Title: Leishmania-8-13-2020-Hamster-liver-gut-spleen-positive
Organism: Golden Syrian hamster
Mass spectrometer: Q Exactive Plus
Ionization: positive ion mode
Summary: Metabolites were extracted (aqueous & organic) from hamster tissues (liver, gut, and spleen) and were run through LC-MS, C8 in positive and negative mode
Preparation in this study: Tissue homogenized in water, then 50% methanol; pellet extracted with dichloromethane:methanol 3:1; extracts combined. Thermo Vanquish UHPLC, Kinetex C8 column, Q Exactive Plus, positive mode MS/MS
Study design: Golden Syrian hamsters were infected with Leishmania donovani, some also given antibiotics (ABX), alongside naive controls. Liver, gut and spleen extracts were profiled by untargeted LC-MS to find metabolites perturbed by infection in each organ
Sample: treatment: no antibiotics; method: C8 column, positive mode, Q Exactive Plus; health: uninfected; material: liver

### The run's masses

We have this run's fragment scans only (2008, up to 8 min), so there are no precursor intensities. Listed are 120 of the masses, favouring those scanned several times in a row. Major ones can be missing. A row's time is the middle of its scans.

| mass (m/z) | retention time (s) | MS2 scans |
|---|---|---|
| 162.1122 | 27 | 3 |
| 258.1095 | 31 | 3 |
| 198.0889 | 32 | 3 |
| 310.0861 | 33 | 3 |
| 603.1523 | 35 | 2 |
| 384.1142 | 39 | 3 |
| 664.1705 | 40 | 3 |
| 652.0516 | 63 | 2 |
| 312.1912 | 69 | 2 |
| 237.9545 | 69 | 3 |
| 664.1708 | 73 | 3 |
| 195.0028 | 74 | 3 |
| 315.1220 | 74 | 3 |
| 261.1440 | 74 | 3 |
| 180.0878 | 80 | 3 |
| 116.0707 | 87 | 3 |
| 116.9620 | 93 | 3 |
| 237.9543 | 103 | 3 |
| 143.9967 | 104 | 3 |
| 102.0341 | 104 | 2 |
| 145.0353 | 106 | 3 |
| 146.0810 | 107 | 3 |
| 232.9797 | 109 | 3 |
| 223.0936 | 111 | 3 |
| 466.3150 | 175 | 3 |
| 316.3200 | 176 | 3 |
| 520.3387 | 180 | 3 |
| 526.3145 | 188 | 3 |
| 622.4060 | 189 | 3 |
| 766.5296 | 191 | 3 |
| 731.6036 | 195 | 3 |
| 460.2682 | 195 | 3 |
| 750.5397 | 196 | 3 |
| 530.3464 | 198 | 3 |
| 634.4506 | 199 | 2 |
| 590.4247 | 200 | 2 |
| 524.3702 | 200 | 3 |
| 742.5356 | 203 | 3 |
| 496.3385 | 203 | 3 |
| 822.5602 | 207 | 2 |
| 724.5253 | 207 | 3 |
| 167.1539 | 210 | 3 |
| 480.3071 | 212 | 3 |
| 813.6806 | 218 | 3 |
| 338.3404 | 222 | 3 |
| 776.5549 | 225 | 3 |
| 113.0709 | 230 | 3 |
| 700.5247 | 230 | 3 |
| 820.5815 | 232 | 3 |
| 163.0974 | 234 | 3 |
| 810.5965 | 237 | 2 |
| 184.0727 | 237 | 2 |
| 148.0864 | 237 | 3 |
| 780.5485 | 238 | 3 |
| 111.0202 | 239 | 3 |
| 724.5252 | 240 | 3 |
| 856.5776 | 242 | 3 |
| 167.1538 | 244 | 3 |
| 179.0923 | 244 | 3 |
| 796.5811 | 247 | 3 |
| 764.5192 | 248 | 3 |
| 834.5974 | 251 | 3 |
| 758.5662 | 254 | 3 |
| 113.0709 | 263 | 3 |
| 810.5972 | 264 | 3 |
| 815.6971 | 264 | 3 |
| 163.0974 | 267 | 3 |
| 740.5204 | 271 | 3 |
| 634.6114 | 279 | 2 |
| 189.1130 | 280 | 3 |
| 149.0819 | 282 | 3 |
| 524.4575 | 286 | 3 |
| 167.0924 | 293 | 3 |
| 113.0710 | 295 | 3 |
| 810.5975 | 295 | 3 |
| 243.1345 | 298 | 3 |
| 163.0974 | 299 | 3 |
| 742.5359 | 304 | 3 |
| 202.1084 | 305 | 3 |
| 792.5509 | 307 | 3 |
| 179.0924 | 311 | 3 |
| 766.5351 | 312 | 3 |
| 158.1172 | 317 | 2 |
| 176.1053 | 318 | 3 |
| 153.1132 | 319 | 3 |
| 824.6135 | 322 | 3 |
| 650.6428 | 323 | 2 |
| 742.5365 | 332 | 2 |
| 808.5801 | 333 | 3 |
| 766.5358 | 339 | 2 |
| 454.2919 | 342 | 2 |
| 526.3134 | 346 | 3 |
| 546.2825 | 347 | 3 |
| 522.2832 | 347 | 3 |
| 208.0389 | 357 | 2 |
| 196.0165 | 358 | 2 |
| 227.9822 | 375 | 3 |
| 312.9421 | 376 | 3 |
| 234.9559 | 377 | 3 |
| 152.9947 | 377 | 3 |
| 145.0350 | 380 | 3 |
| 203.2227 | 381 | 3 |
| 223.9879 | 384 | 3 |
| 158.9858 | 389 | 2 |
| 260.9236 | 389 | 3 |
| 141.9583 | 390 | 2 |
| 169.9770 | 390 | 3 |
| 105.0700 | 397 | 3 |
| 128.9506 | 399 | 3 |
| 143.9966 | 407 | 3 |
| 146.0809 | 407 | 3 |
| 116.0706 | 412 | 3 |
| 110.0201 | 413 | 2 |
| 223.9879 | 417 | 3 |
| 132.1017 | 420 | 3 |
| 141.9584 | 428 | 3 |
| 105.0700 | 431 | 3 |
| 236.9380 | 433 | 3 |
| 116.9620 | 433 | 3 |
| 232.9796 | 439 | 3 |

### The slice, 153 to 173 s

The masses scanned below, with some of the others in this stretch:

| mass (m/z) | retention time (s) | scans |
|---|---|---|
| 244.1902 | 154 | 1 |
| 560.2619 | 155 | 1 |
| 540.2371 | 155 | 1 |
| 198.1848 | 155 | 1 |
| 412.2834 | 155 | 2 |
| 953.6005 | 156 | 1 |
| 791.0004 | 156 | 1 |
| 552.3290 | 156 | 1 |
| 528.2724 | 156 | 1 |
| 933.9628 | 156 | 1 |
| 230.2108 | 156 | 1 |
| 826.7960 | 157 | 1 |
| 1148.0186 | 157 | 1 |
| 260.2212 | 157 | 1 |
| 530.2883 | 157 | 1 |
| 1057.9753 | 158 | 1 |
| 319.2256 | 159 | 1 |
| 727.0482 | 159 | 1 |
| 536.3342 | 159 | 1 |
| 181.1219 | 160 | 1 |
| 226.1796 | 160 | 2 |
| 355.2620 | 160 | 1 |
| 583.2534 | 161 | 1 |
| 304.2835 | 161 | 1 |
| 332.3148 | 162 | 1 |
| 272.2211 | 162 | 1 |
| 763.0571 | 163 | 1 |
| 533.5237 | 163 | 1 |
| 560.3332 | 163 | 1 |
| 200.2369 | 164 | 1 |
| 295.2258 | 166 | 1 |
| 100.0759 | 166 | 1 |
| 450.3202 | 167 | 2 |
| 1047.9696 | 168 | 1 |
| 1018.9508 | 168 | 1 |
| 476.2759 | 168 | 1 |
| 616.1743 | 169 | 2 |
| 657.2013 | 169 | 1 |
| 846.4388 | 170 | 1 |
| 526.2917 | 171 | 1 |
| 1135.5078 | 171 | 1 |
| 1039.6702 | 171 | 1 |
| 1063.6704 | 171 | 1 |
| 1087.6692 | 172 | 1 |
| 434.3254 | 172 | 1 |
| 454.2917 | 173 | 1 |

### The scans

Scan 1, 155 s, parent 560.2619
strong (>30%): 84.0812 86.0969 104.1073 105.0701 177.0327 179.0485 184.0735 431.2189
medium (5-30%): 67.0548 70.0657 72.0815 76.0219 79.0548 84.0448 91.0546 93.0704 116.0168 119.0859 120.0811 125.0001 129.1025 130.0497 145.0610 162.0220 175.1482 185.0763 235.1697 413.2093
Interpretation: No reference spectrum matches. No formula scored well. Small ions: 145.0610 C5H9N2O3+, 130.0497 C5H8NO3+, 120.0811 C8H10N+, 119.0859 C9H11+, 105.0701 C8H9+, 104.1073 C5H14NO+, 93.0704 C7H9+, 91.0546 C7H7+, 86.0969 C5H12N+, 84.0812 C5H10N+, 84.0448 C4H6NO+, 79.0548 C6H7+, 72.0815 C4H10N+, 70.0657 C4H8N+, 67.0548 C5H7+.

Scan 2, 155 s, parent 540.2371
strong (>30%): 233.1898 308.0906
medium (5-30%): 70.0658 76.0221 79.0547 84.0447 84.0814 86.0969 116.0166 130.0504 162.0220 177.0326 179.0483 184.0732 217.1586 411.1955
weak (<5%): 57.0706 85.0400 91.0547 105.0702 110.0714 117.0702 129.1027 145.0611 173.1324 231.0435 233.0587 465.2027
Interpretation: Ion C25H38N3O8S+, likely [M+H]+ of C25H37N3O8S; structure open. Likely class: Carboxylic acids and derivatives.
Candidates for C25H37N3O8S [M+H]+, with the chance of each: NC(CCC(=O)NC(CSC(C#CC#CCCCCCCCCO)CC=O)C(=O)NCC(=O)O)C(=O)O (in silico), p=0.16; something else, p=0.84
Assigned peaks: m/z 57.0706 C4H9+; m/z 70.0658 C4H8N+; m/z 76.0221 C2H6NS+; m/z 79.0547 C6H7+; m/z 84.0447 C4H6NO+; m/z 84.0814 C5H10N+; m/z 85.0400 C3H5N2O+; m/z 86.0969 C5H12N+; m/z 110.0714 C5H8N3+; m/z 116.0166 C4H6NOS+; m/z 117.0702 C9H9+; m/z 129.1027 C6H13N2O+; m/z 130.0504 C5H8NO3+; m/z 145.0611 C5H9N2O3+; m/z 162.0220 C5H8NO3S+; m/z 173.1324 C13H17+; m/z 217.1586 C15H21O+; m/z 233.1898 C16H25O+; m/z 308.0906 C10H18N3O6S+; m/z 411.1955 C20H31N2O5S+

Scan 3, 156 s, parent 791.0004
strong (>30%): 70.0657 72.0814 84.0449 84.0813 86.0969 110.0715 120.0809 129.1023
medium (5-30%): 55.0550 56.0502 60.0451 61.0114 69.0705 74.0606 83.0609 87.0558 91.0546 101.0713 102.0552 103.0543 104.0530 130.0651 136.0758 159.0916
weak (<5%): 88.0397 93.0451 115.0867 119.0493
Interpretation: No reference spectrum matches. No formula scored well. Small ions: 159.0916 C10H11N2+, 130.0651 C9H8N+, 120.0809 C8H10N+, 110.0715 C5H8N3+, 103.0543 C8H7+, 102.0552 C4H8NO2+, 101.0713 C4H9N2O+, 91.0546 C7H7+, 87.0558 C3H7N2O+, 86.0969 C5H12N+, 84.0813 C5H10N+, 84.0449 C4H6NO+, 83.0609 C4H7N2+, 74.0606 C3H8NO+, 72.0814 C4H10N+, 70.0657 C4H8N+, 69.0705 C5H9+, 60.0451 C2H6NO+, 56.0502 C3H6N+, 55.0550 C4H7+.

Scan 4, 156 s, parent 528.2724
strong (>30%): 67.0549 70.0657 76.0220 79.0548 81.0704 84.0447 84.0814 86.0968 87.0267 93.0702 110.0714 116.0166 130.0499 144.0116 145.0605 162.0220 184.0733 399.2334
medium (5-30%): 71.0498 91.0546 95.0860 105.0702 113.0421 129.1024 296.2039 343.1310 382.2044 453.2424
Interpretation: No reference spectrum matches. Candidate ion formulas, none certain: C25H42N3O7S+ 0.17. Precursor loses C2H5NO2 to 453.2424, C5H7NO3 to 399.2334. Small ions: 145.0605 C5H9N2O3+, 130.0499 C5H8NO3+, 110.0714 C5H8N3+, 105.0702 C8H9+, 95.0860 C7H11+, 93.0702 C7H9+, 91.0546 C7H7+, 86.0968 C5H12N+, 84.0814 C5H10N+, 84.0447 C4H6NO+, 81.0704 C6H9+, 79.0548 C6H7+, 71.0498 C4H7O+, 70.0657 C4H8N+, 67.0549 C5H7+.

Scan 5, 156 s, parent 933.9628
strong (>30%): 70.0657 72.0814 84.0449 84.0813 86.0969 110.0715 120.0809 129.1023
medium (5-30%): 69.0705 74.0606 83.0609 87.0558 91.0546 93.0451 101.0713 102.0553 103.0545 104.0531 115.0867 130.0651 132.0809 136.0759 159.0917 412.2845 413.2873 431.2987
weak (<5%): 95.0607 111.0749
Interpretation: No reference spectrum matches. No formula scored well. Small ions: 159.0917 C10H11N2+, 132.0809 C9H10N+, 130.0651 C9H8N+, 120.0809 C8H10N+, 115.0867 C5H11N2O+, 110.0715 C5H8N3+, 103.0545 C8H7+, 102.0553 C4H8NO2+, 101.0713 C4H9N2O+, 93.0451 C5H5N2+, 91.0546 C7H7+, 87.0558 C3H7N2O+, 86.0969 C5H12N+, 84.0813 C5H10N+, 84.0449 C4H6NO+, 83.0609 C4H7N2+, 74.0606 C3H8NO+, 72.0814 C4H10N+, 70.0657 C4H8N+, 69.0705 C5H9+.

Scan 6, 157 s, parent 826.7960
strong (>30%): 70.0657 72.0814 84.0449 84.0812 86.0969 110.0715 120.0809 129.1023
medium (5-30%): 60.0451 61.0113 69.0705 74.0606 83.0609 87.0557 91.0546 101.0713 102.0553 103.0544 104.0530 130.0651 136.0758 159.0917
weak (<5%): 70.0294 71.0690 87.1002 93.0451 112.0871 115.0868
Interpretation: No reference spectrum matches. No formula scored well. Small ions: 159.0917 C10H11N2+, 130.0651 C9H8N+, 120.0809 C8H10N+, 110.0715 C5H8N3+, 103.0544 C8H7+, 102.0553 C4H8NO2+, 101.0713 C4H9N2O+, 91.0546 C7H7+, 87.0557 C3H7N2O+, 86.0969 C5H12N+, 84.0812 C5H10N+, 84.0449 C4H6NO+, 83.0609 C4H7N2+, 74.0606 C3H8NO+, 72.0814 C4H10N+, 70.0657 C4H8N+, 69.0705 C5H9+, 60.0451 C2H6NO+.

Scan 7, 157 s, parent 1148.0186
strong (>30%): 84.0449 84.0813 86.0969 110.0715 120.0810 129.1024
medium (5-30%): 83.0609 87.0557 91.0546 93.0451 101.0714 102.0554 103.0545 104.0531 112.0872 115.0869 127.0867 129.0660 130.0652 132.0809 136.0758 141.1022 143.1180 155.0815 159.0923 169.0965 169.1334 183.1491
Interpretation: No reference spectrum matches. No formula scored well. Small ions: 159.0923 C10H11N2+, 132.0809 C9H10N+, 130.0652 C9H8N+, 129.0660 C5H9N2O2+, 120.0810 C8H10N+, 115.0869 C5H11N2O+, 112.0872 C5H10N3+, 110.0715 C5H8N3+, 103.0545 C8H7+, 102.0554 C4H8NO2+, 101.0714 C4H9N2O+, 93.0451 C5H5N2+, 91.0546 C7H7+, 87.0557 C3H7N2O+, 86.0969 C5H12N+, 84.0813 C5H10N+, 84.0449 C4H6NO+, 83.0609 C4H7N2+.

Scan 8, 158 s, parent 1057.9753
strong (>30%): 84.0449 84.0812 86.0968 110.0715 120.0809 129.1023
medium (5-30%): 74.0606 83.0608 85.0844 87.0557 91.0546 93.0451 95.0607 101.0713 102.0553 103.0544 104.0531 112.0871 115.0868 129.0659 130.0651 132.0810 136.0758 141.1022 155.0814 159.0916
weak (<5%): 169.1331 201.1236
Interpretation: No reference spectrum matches. No formula scored well. Small ions: 159.0916 C10H11N2+, 132.0810 C9H10N+, 130.0651 C9H8N+, 129.0659 C5H9N2O2+, 120.0809 C8H10N+, 115.0868 C5H11N2O+, 112.0871 C5H10N3+, 110.0715 C5H8N3+, 103.0544 C8H7+, 102.0553 C4H8NO2+, 101.0713 C4H9N2O+, 95.0607 C5H7N2+, 93.0451 C5H5N2+, 91.0546 C7H7+, 87.0557 C3H7N2O+, 86.0968 C5H12N+, 84.0812 C5H10N+, 84.0449 C4H6NO+, 83.0608 C4H7N2+, 74.0606 C3H8NO+.

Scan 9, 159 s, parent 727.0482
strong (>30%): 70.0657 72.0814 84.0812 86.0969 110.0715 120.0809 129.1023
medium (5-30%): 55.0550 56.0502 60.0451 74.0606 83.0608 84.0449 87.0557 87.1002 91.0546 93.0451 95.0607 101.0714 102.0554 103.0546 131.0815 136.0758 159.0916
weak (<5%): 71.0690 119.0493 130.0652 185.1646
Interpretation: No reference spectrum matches. No formula scored well. Small ions: 159.0916 C10H11N2+, 131.0815 C5H11N2O2+, 120.0809 C8H10N+, 110.0715 C5H8N3+, 103.0546 C8H7+, 102.0554 C4H8NO2+, 101.0714 C4H9N2O+, 95.0607 C5H7N2+, 93.0451 C5H5N2+, 91.0546 C7H7+, 87.0557 C3H7N2O+, 86.0969 C5H12N+, 84.0812 C5H10N+, 84.0449 C4H6NO+, 83.0608 C4H7N2+, 74.0606 C3H8NO+, 72.0814 C4H10N+, 70.0657 C4H8N+, 60.0451 C2H6NO+, 56.0502 C3H6N+, 55.0550 C4H7+.

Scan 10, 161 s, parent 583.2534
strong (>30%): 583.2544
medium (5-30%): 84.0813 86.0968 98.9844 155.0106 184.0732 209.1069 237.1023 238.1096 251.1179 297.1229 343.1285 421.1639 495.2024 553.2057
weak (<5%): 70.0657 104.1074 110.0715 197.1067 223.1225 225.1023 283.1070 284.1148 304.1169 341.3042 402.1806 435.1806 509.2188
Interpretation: Ion formula probably C33H35N4O6+.
Candidates for C33H34N4O6 [M+H]+, with the chance of each: C=CC1=C(C)C(=O)NC1=Cc1[nH]c(Cc2[nH]c3c(c2CCC(=O)O)C(C)C2=C(C=C)C(=O)NC2=C3)c(CCC(=O)O)c1C, p=0.09; C=Cc1c(C=C2NC(=O)C(CCC(=O)O)=C2C)[nH]c(C=c2[nH]c(=CC3=NC(=O)C(CCC(=O)O)=C3C)c(C)c2C=C)c1C, p=0.07; something else, p=0.84
Assigned peaks: m/z 70.0657 C4H8N+; m/z 84.0813 C5H10N+; m/z 86.0968 C5H12N+; m/z 104.1074 C5H14NO+; m/z 110.0715 C5H8N3+; m/z 209.1069 C14H13N2+; m/z 223.1225 C15H15N2+; m/z 225.1023 C14H13N2O+; m/z 237.1023 C15H13N2O+; m/z 238.1096 C15H14N2O+•; m/z 251.1179 C16H15N2O+; m/z 283.1070 C16H15N2O3+; m/z 284.1148 C13H18NO6+; m/z 297.1229 C17H17N2O3+; m/z 304.1169 C14H16N4O4+•; m/z 343.1285 C18H19N2O5+; m/z 402.1806 C24H24N3O3+; m/z 495.2024 C29H27N4O4+ (loss of C4H8O2); m/z 509.2188 C30H29N4O4+ (loss of C3H6O2); m/z 583.2544 precursor

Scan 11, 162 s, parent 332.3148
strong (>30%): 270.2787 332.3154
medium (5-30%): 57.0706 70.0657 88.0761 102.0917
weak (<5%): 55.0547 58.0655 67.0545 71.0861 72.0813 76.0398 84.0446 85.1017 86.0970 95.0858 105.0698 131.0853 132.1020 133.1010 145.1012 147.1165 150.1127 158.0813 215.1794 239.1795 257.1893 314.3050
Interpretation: Ion C19H42NO3+, likely [M+H]+ of C19H41NO3; structure open. Likely class: Organonitrogen compounds.
Candidates for C19H41NO3 [M+H]+, with the chance of each: CCCCCCCCCCCCCN(CCO)CCOCCO (in silico), p=0.20; something else, p=0.80
Assigned peaks: m/z 57.0706 C4H9+; m/z 70.0657 C4H8N+; m/z 71.0861 C5H11+; m/z 76.0398 C2H6NO2+; m/z 85.1017 C6H13+; m/z 86.0970 C5H12N+; m/z 88.0761 C4H10NO+; m/z 102.0917 C5H12NO+; m/z 150.1127 C6H16NO3+; m/z 270.2787 C17H36NO+ (loss of C2H6O2); m/z 314.3050 C19H40NO2+ (loss of H2O); m/z 332.3154 precursor

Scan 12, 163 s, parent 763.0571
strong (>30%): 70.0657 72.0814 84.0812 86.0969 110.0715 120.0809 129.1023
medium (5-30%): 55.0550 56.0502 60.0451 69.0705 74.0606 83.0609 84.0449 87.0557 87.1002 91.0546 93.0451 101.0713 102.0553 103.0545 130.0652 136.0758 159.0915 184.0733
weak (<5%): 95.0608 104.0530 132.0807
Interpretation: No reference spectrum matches. No formula scored well. Small ions: 159.0915 C10H11N2+, 130.0652 C9H8N+, 120.0809 C8H10N+, 110.0715 C5H8N3+, 103.0545 C8H7+, 102.0553 C4H8NO2+, 101.0713 C4H9N2O+, 93.0451 C5H5N2+, 91.0546 C7H7+, 87.0557 C3H7N2O+, 86.0969 C5H12N+, 84.0812 C5H10N+, 84.0449 C4H6NO+, 83.0609 C4H7N2+, 74.0606 C3H8NO+, 72.0814 C4H10N+, 70.0657 C4H8N+, 69.0705 C5H9+, 60.0451 C2H6NO+, 56.0502 C3H6N+, 55.0550 C4H7+.

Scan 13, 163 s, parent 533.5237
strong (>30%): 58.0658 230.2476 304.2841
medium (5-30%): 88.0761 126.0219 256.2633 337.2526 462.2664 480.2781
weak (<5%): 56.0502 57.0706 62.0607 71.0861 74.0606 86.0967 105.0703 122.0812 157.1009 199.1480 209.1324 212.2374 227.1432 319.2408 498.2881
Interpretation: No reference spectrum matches. No formula scored well. Small ions: 88.0761 C4H10NO+, 58.0658 C3H8N+.

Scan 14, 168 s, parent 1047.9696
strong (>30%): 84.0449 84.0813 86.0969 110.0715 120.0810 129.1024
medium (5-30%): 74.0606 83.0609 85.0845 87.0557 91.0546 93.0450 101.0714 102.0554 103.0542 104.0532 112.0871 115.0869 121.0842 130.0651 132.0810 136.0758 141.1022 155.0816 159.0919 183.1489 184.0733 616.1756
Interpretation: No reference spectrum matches. No formula scored well. Small ions: 159.0919 C10H11N2+, 132.0810 C9H10N+, 130.0651 C9H8N+, 120.0810 C8H10N+, 115.0869 C5H11N2O+, 112.0871 C5H10N3+, 110.0715 C5H8N3+, 103.0542 C8H7+, 102.0554 C4H8NO2+, 101.0714 C4H9N2O+, 93.0450 C5H5N2+, 91.0546 C7H7+, 87.0557 C3H7N2O+, 86.0969 C5H12N+, 84.0813 C5H10N+, 84.0449 C4H6NO+, 83.0609 C4H7N2+, 74.0606 C3H8NO+.

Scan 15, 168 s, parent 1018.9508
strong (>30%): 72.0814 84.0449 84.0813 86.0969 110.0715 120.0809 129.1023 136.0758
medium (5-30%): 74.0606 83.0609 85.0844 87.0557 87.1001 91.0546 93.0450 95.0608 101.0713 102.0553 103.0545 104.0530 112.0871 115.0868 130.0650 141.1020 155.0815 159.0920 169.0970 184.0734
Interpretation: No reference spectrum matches. No formula scored well. Small ions: 159.0920 C10H11N2+, 130.0650 C9H8N+, 120.0809 C8H10N+, 115.0868 C5H11N2O+, 112.0871 C5H10N3+, 110.0715 C5H8N3+, 103.0545 C8H7+, 102.0553 C4H8NO2+, 101.0713 C4H9N2O+, 95.0608 C5H7N2+, 93.0450 C5H5N2+, 91.0546 C7H7+, 87.0557 C3H7N2O+, 86.0969 C5H12N+, 84.0813 C5H10N+, 84.0449 C4H6NO+, 83.0609 C4H7N2+, 74.0606 C3H8NO+, 72.0814 C4H10N+.

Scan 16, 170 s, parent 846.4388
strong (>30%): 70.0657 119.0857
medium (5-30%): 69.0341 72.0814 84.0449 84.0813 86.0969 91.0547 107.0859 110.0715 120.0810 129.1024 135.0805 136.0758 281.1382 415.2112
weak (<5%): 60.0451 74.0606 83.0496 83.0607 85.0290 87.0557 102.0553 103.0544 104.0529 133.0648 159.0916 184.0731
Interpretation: Ion formula probably C48H64NO12+. Another ion of the same compound would help confirm this.
Assigned peaks: m/z 69.0341 C4H5O+; m/z 70.0657 C4H8N+; m/z 72.0814 C4H10N+; m/z 84.0449 C4H6NO+; m/z 84.0813 C5H10N+; m/z 86.0969 C5H12N+; m/z 91.0547 C7H7+; m/z 107.0859 C8H11+; m/z 119.0857 C9H11+; m/z 120.0810 C8H10N+; m/z 135.0805 C9H11O+; m/z 136.0758 C8H10NO+; m/z 281.1382 C15H21O5+; m/z 415.2112 C24H31O6+

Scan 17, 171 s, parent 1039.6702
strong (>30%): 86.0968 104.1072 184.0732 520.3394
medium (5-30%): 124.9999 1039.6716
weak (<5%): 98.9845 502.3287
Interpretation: Ion formula probably C52H101N2O14P2+.
Assigned peaks: m/z 86.0968 C5H12N+; m/z 104.1072 C5H14NO+; m/z 124.9999 C2H6O4P+; m/z 184.0732 C5H15NO4P+; m/z 1039.6716 precursor

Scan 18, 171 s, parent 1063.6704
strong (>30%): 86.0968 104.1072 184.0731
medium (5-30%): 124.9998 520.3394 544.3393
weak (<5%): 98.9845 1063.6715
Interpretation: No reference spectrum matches. No formula scored well. Small ions: 104.1072 C5H14NO+, 86.0968 C5H12N+.

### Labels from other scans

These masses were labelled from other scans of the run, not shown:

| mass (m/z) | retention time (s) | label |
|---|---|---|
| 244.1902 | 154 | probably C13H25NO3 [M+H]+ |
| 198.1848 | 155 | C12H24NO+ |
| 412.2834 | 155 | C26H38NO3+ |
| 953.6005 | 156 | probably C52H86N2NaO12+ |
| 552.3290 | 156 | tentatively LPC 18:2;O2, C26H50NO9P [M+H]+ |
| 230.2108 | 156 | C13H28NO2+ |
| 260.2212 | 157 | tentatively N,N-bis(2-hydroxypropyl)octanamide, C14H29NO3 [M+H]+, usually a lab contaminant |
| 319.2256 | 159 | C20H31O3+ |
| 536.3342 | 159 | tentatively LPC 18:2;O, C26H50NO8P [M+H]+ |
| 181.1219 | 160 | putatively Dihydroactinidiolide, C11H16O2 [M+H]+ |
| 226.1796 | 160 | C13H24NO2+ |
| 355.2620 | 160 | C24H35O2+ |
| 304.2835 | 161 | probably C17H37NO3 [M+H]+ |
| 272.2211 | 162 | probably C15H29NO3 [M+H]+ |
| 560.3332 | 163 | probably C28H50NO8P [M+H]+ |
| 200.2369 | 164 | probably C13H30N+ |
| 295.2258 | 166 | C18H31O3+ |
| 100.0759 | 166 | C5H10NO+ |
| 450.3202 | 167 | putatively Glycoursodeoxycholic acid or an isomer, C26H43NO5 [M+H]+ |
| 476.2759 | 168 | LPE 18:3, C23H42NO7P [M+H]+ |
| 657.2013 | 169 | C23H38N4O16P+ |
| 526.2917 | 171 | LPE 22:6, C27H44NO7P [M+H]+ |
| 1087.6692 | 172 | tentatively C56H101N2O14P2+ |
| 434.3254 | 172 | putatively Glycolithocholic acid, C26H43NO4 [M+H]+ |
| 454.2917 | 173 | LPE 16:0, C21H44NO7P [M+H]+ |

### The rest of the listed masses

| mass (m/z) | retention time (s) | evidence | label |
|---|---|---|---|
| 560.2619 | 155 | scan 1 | unknown |
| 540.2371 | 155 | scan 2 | probably C25H37N3O8S [M+H]+ |
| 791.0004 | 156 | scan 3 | unknown |
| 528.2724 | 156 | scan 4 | unknown |
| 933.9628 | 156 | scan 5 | unknown |
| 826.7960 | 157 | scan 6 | unknown |
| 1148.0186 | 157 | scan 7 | unknown |
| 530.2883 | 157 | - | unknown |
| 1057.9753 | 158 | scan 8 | unknown |
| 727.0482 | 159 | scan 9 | unknown |
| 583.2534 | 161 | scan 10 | tentatively C33H35N4O6+ |
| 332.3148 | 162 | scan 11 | probably C19H41NO3 [M+H]+ |
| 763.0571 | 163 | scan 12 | unknown |
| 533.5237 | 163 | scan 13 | unknown |
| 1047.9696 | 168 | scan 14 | unknown |
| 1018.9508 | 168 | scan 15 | unknown |
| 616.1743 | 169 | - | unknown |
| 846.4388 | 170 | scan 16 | tentatively C48H64NO12+ |
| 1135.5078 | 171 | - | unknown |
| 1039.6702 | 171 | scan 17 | tentatively C52H101N2O14P2+ |
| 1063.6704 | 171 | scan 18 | unknown |